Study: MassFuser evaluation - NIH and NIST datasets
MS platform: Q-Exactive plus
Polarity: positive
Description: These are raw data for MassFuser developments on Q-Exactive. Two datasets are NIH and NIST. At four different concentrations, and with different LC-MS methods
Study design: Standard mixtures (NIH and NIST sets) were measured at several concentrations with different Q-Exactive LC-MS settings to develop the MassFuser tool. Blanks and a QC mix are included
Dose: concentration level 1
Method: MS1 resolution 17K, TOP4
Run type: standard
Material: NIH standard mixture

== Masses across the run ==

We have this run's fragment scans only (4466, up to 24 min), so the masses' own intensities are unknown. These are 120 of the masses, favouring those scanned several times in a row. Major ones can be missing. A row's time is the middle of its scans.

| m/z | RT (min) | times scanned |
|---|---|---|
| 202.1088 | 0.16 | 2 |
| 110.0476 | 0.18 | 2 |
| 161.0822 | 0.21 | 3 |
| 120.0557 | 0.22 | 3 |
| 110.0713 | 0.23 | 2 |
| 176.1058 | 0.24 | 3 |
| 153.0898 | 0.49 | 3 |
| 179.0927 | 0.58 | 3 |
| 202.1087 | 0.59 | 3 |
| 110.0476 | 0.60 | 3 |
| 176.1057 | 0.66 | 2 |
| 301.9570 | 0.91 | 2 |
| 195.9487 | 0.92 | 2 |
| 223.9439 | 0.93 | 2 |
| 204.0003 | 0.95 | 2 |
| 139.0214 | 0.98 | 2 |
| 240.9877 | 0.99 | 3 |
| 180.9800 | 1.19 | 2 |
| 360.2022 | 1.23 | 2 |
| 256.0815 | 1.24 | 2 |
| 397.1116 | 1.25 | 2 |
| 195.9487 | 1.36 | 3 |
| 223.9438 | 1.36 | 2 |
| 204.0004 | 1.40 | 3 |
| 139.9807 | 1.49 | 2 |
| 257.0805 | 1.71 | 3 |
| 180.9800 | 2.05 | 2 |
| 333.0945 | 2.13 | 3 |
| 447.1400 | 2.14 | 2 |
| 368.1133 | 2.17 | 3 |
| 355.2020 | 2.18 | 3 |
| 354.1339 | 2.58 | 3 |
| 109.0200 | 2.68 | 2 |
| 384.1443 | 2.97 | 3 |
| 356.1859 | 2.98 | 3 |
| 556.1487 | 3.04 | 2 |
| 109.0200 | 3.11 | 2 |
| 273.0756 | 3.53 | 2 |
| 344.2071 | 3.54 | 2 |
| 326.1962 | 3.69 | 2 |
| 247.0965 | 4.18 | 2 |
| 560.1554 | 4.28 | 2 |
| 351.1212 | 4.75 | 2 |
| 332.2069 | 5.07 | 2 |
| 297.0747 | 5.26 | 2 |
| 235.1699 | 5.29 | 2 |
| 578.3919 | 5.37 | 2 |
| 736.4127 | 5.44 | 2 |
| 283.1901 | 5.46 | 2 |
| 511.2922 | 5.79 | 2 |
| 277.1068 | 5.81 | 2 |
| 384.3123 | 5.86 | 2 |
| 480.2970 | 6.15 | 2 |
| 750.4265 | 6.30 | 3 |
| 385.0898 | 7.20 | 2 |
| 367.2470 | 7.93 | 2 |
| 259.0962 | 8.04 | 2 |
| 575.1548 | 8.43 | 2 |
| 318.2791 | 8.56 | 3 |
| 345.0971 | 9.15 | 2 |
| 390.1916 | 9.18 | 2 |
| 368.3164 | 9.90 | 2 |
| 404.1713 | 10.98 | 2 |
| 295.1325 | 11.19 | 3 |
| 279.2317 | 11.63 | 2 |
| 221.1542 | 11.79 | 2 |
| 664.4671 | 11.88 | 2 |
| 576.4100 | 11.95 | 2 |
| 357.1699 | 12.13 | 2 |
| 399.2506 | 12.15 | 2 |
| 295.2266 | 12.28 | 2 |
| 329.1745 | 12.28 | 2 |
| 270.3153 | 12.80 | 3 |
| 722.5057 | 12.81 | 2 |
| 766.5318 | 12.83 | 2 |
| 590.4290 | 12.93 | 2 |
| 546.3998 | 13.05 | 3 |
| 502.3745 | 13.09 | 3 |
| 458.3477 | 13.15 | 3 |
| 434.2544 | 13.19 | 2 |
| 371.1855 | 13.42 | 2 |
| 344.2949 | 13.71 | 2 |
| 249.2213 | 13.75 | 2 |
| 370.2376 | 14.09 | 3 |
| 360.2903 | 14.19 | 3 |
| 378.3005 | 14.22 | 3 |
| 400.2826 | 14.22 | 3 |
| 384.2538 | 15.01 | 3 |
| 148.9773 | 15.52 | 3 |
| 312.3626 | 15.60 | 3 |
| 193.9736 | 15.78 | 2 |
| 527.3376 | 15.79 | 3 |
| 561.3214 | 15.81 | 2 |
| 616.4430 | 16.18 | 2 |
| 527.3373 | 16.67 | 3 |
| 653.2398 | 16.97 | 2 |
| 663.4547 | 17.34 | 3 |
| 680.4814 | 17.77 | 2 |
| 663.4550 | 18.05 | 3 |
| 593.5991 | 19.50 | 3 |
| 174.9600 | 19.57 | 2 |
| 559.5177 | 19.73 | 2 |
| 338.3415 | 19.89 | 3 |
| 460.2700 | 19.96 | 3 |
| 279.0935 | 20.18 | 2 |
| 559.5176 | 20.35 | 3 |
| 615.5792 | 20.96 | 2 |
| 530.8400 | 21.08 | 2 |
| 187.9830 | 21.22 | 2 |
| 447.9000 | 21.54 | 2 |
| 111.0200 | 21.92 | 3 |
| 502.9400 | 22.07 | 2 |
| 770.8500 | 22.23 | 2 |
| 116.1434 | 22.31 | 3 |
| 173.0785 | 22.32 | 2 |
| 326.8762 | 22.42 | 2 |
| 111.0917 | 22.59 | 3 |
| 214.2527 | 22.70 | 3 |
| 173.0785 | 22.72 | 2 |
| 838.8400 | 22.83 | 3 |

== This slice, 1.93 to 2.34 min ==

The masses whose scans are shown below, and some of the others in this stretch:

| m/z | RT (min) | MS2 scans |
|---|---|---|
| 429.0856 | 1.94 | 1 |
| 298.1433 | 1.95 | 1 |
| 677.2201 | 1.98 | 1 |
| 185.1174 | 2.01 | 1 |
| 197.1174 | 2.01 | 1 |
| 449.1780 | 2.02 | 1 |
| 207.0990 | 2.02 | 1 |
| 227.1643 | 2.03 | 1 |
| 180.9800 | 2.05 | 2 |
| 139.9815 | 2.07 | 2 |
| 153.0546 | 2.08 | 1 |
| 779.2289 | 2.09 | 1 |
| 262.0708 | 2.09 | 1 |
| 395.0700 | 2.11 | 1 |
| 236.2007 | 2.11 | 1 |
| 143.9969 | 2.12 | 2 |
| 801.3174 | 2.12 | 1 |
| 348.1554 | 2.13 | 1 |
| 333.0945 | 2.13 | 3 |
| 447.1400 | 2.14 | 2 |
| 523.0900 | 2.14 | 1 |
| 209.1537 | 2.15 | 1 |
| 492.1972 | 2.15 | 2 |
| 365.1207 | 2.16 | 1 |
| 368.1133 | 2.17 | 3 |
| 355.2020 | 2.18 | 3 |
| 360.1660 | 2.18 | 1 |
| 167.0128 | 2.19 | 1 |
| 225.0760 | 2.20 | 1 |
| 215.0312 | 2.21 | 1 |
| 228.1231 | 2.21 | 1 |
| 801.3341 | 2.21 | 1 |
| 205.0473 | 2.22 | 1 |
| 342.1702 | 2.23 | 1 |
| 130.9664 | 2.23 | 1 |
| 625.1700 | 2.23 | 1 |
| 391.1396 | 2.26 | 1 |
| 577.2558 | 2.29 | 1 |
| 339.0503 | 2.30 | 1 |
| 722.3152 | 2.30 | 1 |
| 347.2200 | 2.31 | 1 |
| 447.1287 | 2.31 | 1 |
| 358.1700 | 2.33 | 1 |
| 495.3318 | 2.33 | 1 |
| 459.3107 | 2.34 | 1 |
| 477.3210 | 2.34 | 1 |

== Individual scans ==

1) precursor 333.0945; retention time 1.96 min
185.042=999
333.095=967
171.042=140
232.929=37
[M+Na]+ of C15H18O7; a weak lead is 1-O-trans-cinnamoyl-beta-D-glucopyranose, O=C(C=Cc1ccccc1)OC1OC(CO)C(O)C(O)C1O or something close to it.
Peaks:
m/z 333.095 C15H18NaO7+ (precursor)
m/z 185.042 C6H10NaO5+
m/z 171.042 C9H8NaO2+

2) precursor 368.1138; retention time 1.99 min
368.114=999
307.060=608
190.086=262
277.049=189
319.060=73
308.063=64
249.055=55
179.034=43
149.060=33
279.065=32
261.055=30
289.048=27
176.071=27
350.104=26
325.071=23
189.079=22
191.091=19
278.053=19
Level 2: Bicuculline | C20H17NO6 | [M+H]+ | C1(C2c3cc4c(cc3CCN2C)OCO4)OC(=O)c2c1ccc1c2OCO1 Stereochemistry is not determined. Compound class: Alkaloids and derivatives / Phthalide isoquinolines.
Peaks:
m/z 368.114 C20H18NO6+ (precursor)
m/z 350.104 C20H16NO5+ (H2O lost)
m/z 325.071 C18H13O6+ (C2H5N lost)
m/z 319.060 C19H11O5+
m/z 307.060 C18H11O5+ (C2H7NO lost)
m/z 279.065 C17H11O4+ (C3H7NO2 lost)
m/z 277.049 C17H9O4+ (C3H9NO2 lost)
m/z 261.055 C17H9O3+
m/z 249.055 C16H9O3+
m/z 190.086 C11H12NO2+ from *C1c2cc3c(cc2CCN1C)OCO3
m/z 176.071 C10H10NO2+
m/z 149.060 C9H9O2+

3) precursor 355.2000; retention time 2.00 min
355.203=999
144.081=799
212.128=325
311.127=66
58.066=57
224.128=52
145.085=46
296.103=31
Yohimbine, C21H26N2O3, [M+H]+, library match (level 2). SMILES COC(=O)C1C(O)CCC2CN3CCc4c([nH]c5ccccc45)C3CC21. Belongs to Yohimbine alkaloids.
Peaks:
m/z 355.203 C21H27N2O3+ (precursor)
m/z 224.128 C12H18NO3+
m/z 212.128 C11H18NO3+
m/z 144.081 C10H10N+

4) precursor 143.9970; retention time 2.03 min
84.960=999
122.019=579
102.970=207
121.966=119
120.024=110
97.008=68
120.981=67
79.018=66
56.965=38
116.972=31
Reads as inorganic or metal-containing ion. A better scan would help confirm this.

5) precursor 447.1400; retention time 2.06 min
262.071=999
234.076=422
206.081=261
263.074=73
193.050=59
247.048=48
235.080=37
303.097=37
Level 2: Trichodermamide C | C21H22N2O9 | [M+H]+ | COc1ccc2cc(N(C)C(=O)C3=NOC4C(O)C=CC(O)C4(O)C3)c(=O)oc2c1OC No standard was run, so an isomer is possible. Class: Phenylpropanoids and polyketides / Coumarins and derivatives.
Peaks:
m/z 303.097 C15H15N2O5+
m/z 262.071 C13H12NO5+ from *C(=O)N(C)c1cc2ccc(OC)c(OC)c2oc1=O
m/z 234.076 C12H12NO4+ from *N(C)c1cc2ccc(OC)c(OC)c2oc1=O
m/z 206.081 C11H12NO3+
m/z 193.050 C10H9O4+

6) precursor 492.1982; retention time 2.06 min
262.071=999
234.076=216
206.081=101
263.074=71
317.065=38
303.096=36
Ion formula probably C23H30N3O9+.
Peaks:
m/z 262.071 C13H12NO5+
m/z 234.076 C12H12NO4+
m/z 206.081 C11H12NO3+

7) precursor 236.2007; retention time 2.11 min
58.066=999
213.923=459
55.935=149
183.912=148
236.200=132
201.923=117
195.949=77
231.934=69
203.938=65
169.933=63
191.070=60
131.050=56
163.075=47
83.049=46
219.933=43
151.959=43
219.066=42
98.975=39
Ion formula probably C15H26NO+.
Peaks:
m/z 236.200 C15H26NO+ (precursor)
m/z 83.049 C5H7O+

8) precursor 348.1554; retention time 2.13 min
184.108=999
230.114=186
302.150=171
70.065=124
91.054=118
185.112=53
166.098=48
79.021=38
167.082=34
Ion formula probably C17H22N3O5+. Class: Carboxylic acids and derivatives.
Peaks:
m/z 302.150 C16H20N3O3+ (CH2O2 lost)
m/z 230.114 C9H16N3O4+
m/z 184.108 C8H14N3O2+
m/z 166.098 C8H12N3O+
m/z 91.054 C7H7+
m/z 70.065 C4H8N+

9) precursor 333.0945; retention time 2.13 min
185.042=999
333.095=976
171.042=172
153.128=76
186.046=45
[M+Na]+ of C15H18O7; a weak lead is 1-O-trans-cinnamoyl-beta-D-glucopyranose, O=C(C=Cc1ccccc1)OC1OC(CO)C(O)C(O)C1O or something close to it.
Peaks:
m/z 333.095 C15H18NaO7+ (precursor)
m/z 185.042 C6H10NaO5+
m/z 171.042 C9H8NaO2+

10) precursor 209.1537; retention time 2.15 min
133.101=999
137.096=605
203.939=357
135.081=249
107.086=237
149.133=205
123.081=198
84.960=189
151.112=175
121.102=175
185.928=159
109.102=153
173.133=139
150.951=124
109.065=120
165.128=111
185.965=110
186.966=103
The ion is C13H21O2+.
Candidates for C13H20O2 [M+H]+, with the chance of each:
CC1=CC(=O)CC(C)(C)C1C=CC(C)O, p=0.35
not listed, p=0.65
Peaks:
m/z 173.133 C13H17+ (2 H2O lost)
m/z 165.128 C11H17O+ (C2H4O lost)
m/z 151.112 C10H15O+ (C3H6O lost)
m/z 149.133 C11H17+ (C2H4O2 lost)
m/z 137.096 C9H13O+ (C4H8O lost)
m/z 135.081 C9H11O+ (C4H10O lost)
m/z 133.101 C10H13+ (C3H8O2 lost)
m/z 123.081 C8H11O+ (C5H10O lost)
m/z 121.102 C9H13+ (C4H8O2 lost)
m/z 109.102 C8H13+
m/z 109.065 C7H9O+
m/z 107.086 C8H11+

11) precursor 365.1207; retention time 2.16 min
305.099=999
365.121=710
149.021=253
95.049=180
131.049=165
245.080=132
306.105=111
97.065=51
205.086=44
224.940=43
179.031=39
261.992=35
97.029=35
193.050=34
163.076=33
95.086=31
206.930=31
[M+Na]+ of C16H22O8. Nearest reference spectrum [(E)-3-acetyloxy-6,7-dihydroxy-7-(6-oxo-2,3-dihydropyran-2-yl)hept-4-en-2-yl] acetate, CC(=O)OC(C)C(C=CC(O)C(O)C1CC=CC(=O)O1)OC(C)=O; the fit is partial, so an isomer is as likely. Compound class: Organic acids and derivatives > Carboxylic acids and derivatives.
Peaks:
m/z 365.121 C16H22NaO8+ (precursor)
m/z 305.099 C14H18NaO6+ (C2H4O2 lost)
m/z 245.080 C12H14NaO4+
m/z 205.086 C12H13O3+
m/z 179.031 C7H8NaO4+
m/z 163.076 C10H11O2+
m/z 149.021 C6H6NaO3+
m/z 97.065 C6H9O+
m/z 95.049 C6H7O+

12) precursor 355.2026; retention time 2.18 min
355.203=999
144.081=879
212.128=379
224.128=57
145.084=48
Yohimbine, C21H26N2O3, [M+H]+, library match (level 2). SMILES COC(=O)C1C(O)CCC2CN3CCc4c([nH]c5ccccc45)C3CC21. Belongs to Alkaloids and derivatives > Yohimbine alkaloids.
Peaks:
m/z 355.203 C21H27N2O3+ (precursor)
m/z 224.128 C12H18NO3+
m/z 212.128 C11H18NO3+
m/z 144.081 C10H10N+

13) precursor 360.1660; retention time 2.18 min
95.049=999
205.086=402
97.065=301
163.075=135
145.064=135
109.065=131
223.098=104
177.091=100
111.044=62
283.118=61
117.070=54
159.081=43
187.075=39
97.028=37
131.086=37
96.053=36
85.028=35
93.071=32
Elutes with scan 11, and together they fit one molecule, C16H22O8, as [M+Na]+ there and [M+NH4]+ here. Putatively [(E)-3-acetyloxy-6,7-dihydroxy-7-(6-oxo-2,3-dihydropyran-2-yl)hept-4-en-2-yl] acetate (C16H22O8, [M+NH4]+): CC(=O)OC(C)C(C=CC(O)C(O)C1CC=CC(=O)O1)OC(C)=O. Compound class: Organic acids and derivatives > Carboxylic acids and derivatives.
Peaks:
m/z 283.118 C14H19O6+ (C2H7NO2 lost)
m/z 223.098 C12H15O4+
m/z 187.075 C12H11O2+
m/z 177.091 C11H13O2+
m/z 163.075 C10H11O2+
m/z 159.081 C11H11O+
m/z 145.064 C10H9O+
m/z 131.086 C10H11+
m/z 117.070 C9H9+
m/z 111.044 C6H7O2+
m/z 109.065 C7H9O+
m/z 97.065 C6H9O+
m/z 97.028 C5H5O2+ from *C1CC=CC(=O)O1
m/z 95.049 C6H7O+
m/z 93.071 C7H9+

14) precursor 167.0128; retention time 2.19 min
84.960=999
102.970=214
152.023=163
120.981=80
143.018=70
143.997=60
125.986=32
Reads as inorganic or metal-containing ion.

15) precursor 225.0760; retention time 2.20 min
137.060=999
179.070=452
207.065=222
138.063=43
C11H13O5+; most likely C11H12O5 as [M+H]+. No structure assigned.
Peaks:
m/z 207.065 C11H11O4+ (H2O lost)
m/z 179.070 C10H11O3+ (CH2O2 lost)
m/z 137.060 C8H9O2+ (C3H4O3 lost)

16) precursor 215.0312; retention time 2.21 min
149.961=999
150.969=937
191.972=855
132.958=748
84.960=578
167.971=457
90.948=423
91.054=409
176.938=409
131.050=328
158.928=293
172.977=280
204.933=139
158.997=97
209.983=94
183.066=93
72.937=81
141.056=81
Reads as inorganic or metal-containing ion.

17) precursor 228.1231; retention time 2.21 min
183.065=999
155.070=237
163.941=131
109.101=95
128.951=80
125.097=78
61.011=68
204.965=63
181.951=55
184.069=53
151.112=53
C11H18NO4+; most likely C11H14O4 as [M+NH4]+. No structure assigned.
Peaks:
m/z 183.065 C9H11O4+ (C2H7N lost)
m/z 155.070 C8H11O3+ (C3H7NO lost)
m/z 151.112 C10H15O+ (CH3NO3 lost)
m/z 125.097 C8H13O+
m/z 109.101 C8H13+

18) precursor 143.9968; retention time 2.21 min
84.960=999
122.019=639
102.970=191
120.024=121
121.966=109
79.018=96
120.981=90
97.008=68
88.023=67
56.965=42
Reads as inorganic or metal-containing ion. A better scan would help confirm this.

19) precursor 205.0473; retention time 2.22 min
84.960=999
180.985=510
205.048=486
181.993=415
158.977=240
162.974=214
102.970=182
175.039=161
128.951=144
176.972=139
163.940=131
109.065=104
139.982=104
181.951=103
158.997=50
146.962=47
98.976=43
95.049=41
The ion is C9H10NaO4+. This ion alone may not settle the call. Much of the strong signal is not assigned to this ion.

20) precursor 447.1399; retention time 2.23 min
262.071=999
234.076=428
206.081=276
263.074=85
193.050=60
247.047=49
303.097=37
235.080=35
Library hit: Trichodermamide C; C21H22N2O9; [M+H]+; COc1ccc2cc(N(C)C(=O)C3=NOC4C(O)C=CC(O)C4(O)C3)c(=O)oc2c1OC. (Phenylpropanoids and polyketides / Coumarins and derivatives).
Peaks:
m/z 303.097 C15H15N2O5+
m/z 262.071 C13H12NO5+ from *C(=O)N(C)c1cc2ccc(OC)c(OC)c2oc1=O
m/z 234.076 C12H12NO4+ from *N(C)c1cc2ccc(OC)c(OC)c2oc1=O
m/z 206.081 C11H12NO3+
m/z 193.050 C10H9O4+

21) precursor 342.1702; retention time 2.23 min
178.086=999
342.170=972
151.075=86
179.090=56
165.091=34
The ion is C20H24NO4+. Class: Protoberberine alkaloids and derivatives.
Peaks:
m/z 342.170 C20H24NO4+ (precursor)
m/z 178.086 C10H12NO2+
m/z 151.075 C9H11O2+

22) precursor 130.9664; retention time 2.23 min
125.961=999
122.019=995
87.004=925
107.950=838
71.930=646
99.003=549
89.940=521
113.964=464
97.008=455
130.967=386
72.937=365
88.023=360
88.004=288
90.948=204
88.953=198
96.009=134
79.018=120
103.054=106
Likely iron adduct ion: FeC2H5NO2+.

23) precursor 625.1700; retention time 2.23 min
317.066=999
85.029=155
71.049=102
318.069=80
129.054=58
Formula candidates: C35H29O11+, score 0.55; C27H33N2O13S+, score 0.09. The first would be C35H28O11 as [M+H]+. Assuming C35H29O11+: fragment formulas: 317.066 C16H13O7+, 129.054 C6H9O3+, 85.029 C4H5O2+, 71.049 C4H7O+.

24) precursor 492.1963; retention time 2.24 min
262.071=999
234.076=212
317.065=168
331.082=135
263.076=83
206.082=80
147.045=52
Ion formula probably C23H30N3O9+.
Peaks:
m/z 331.082 C17H15O7+
m/z 262.071 C13H12NO5+
m/z 234.076 C12H12NO4+
m/z 206.082 C11H12NO3+
m/z 147.045 C9H7O2+

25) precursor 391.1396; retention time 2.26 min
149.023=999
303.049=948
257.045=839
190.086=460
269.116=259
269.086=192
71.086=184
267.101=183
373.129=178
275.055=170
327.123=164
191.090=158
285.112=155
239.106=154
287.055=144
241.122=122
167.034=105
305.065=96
Ion formula probably C20H23O8+. The call may need more than this one scan.
Peaks:
m/z 373.129 C20H21O7+ (H2O lost)
m/z 327.123 C19H19O5+ (CH2O2 + H2O lost)
m/z 305.065 C15H13O7+ (C5H10O lost)
m/z 303.049 C15H11O7+ (C5H12O lost)
m/z 287.055 C15H11O6+
m/z 285.112 C17H17O4+
m/z 275.055 C14H11O6+
m/z 267.101 C17H15O3+
m/z 257.045 C14H9O5+
m/z 241.122 C16H17O2+
m/z 239.106 C16H15O2+
m/z 167.034 C8H7O4+
m/z 149.023 C8H5O3+
m/z 71.086 C5H11+

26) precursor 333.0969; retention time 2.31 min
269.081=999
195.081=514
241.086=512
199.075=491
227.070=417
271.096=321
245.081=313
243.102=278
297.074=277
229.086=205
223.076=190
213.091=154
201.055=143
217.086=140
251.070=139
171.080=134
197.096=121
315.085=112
C17H17O7+; most likely C17H16O7 as [M+H]+. No structure assigned.
Candidates for C17H16O7 [M+H]+, with the chance of each:
CC1=CC(=O)c2c(O)c3c(c(O)c2C1=O)C(C)OC(CC(=O)O)C3, p=0.10
not listed, p=0.90
Peaks:
m/z 315.085 C17H15O6+ (H2O lost)
m/z 271.096 C16H15O4+ (CH2O3 lost)
m/z 269.081 C16H13O4+ (CH2O2 + H2O lost)
m/z 251.070 C16H11O3+
m/z 245.081 C14H13O4+ (C3H4O3 lost)
m/z 243.102 C15H15O3+ (C2H2O4 lost)
m/z 241.086 C15H13O3+ (C2H4O4 lost)
m/z 229.086 C14H13O3+
m/z 227.070 C14H11O3+
m/z 223.076 C15H11O2+
m/z 217.086 C13H13O3+
m/z 213.091 C14H13O2+
m/z 201.055 C12H9O3+
m/z 199.075 C13H11O2+
m/z 197.096 C14H13O+
m/z 195.081 C14H11O+
m/z 171.080 C12H11O+

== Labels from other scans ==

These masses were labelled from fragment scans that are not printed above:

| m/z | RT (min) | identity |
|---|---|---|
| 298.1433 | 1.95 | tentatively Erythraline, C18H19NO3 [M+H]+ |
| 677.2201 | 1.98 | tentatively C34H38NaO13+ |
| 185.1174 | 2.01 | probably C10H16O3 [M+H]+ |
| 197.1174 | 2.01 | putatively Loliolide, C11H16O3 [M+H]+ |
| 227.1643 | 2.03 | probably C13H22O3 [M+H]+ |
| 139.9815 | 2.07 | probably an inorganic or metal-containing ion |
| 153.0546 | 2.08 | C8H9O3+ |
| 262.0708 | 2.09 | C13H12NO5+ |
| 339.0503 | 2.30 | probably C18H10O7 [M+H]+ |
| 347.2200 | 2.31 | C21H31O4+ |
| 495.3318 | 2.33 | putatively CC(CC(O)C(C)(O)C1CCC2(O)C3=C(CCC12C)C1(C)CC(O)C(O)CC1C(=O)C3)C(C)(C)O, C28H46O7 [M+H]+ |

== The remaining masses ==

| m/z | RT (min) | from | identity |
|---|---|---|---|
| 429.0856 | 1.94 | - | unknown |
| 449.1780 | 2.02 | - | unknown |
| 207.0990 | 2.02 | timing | probably [M+Na]+ of the molecule that gives 185.1174 (C10H16O3) |
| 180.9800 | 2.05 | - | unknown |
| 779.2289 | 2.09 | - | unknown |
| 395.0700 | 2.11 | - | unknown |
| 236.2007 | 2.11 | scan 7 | tentatively C15H26NO+ |
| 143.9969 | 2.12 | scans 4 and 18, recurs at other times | probably an inorganic or metal-containing ion (perhaps background, or a peak's tail) |
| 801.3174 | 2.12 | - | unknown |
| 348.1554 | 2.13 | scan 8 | tentatively C17H22N3O5+ |
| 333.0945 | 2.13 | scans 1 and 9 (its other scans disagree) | tentatively 1-O-trans-cinnamoyl-beta-D-glucopyranose or an isomer, C15H18O7 [M+Na]+ |
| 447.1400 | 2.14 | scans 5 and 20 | putatively Trichodermamide C, C21H22N2O9 [M+H]+ |
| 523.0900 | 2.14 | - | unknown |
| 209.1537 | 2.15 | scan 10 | C13H21O2+ |
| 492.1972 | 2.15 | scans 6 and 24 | tentatively C23H30N3O9+ |
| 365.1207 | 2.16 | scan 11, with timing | probably [M+Na]+ of the molecule that gives 360.1660 (C16H22O8) |
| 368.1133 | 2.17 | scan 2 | putatively Bicuculline, C20H17NO6 [M+H]+ |
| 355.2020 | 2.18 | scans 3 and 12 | putatively Yohimbine, C21H26N2O3 [M+H]+ |
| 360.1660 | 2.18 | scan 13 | putatively [(E)-3-acetyloxy-6,7-dihydroxy-7-(6-oxo-2,3-dihydropyran-2-yl)hept-4-en-2-yl] acetate, C16H22O8 [M+NH4]+ |
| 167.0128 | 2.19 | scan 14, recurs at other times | probably an inorganic or metal-containing ion (perhaps background, or a peak's tail) |
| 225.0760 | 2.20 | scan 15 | probably C11H12O5 [M+H]+ |
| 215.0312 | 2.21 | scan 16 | probably an inorganic or metal-containing ion |
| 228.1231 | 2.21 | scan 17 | probably C11H14O4 [M+NH4]+ |
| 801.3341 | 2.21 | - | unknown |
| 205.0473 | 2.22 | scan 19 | probably C9H10NaO4+ (the spectrum may be mixed) |
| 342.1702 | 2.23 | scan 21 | C20H24NO4+ |
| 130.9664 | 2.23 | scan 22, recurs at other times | probably an iron adduct ion (perhaps background, or a peak's tail) |
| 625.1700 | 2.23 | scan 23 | unknown |
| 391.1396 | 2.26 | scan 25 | tentatively C20H23O8+ |
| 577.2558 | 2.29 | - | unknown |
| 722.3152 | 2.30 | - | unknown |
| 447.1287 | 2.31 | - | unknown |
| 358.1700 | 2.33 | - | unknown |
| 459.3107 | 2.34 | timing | probably [M+H-2H2O]+ of the molecule that gives 495.3318 (C28H46O7) |
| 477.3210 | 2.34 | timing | probably [M+H-H2O]+ of the molecule that gives 495.3318 (C28H46O7) |

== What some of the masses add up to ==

- At 2.01 min, 2 masses probably come from one molecule, C10H16O3: 185.1174 [M+H]+ and 207.0990 [M+Na]+.
- At 2.18 min, 2 masses probably come from one molecule, putatively [(E)-3-acetyloxy-6,7-dihydroxy-7-(6-oxo-2,3-dihydropyran-2-yl)hept-4-en-2-yl] acetate (C16H22O8): 360.1660 [M+NH4]+ and 365.1207 [M+Na]+.
- At 2.33 min, 3 masses probably come from one molecule, putatively CC(CC(O)C(C)(O)C1CCC2(O)C3=C(CCC12C)C1(C)CC(O)C(O)CC1C(=O)C3)C(C)(C)O (C28H46O7): 495.3318 [M+H]+, 477.3210 [M+H-H2O]+ and 459.3107 [M+H-2H2O]+.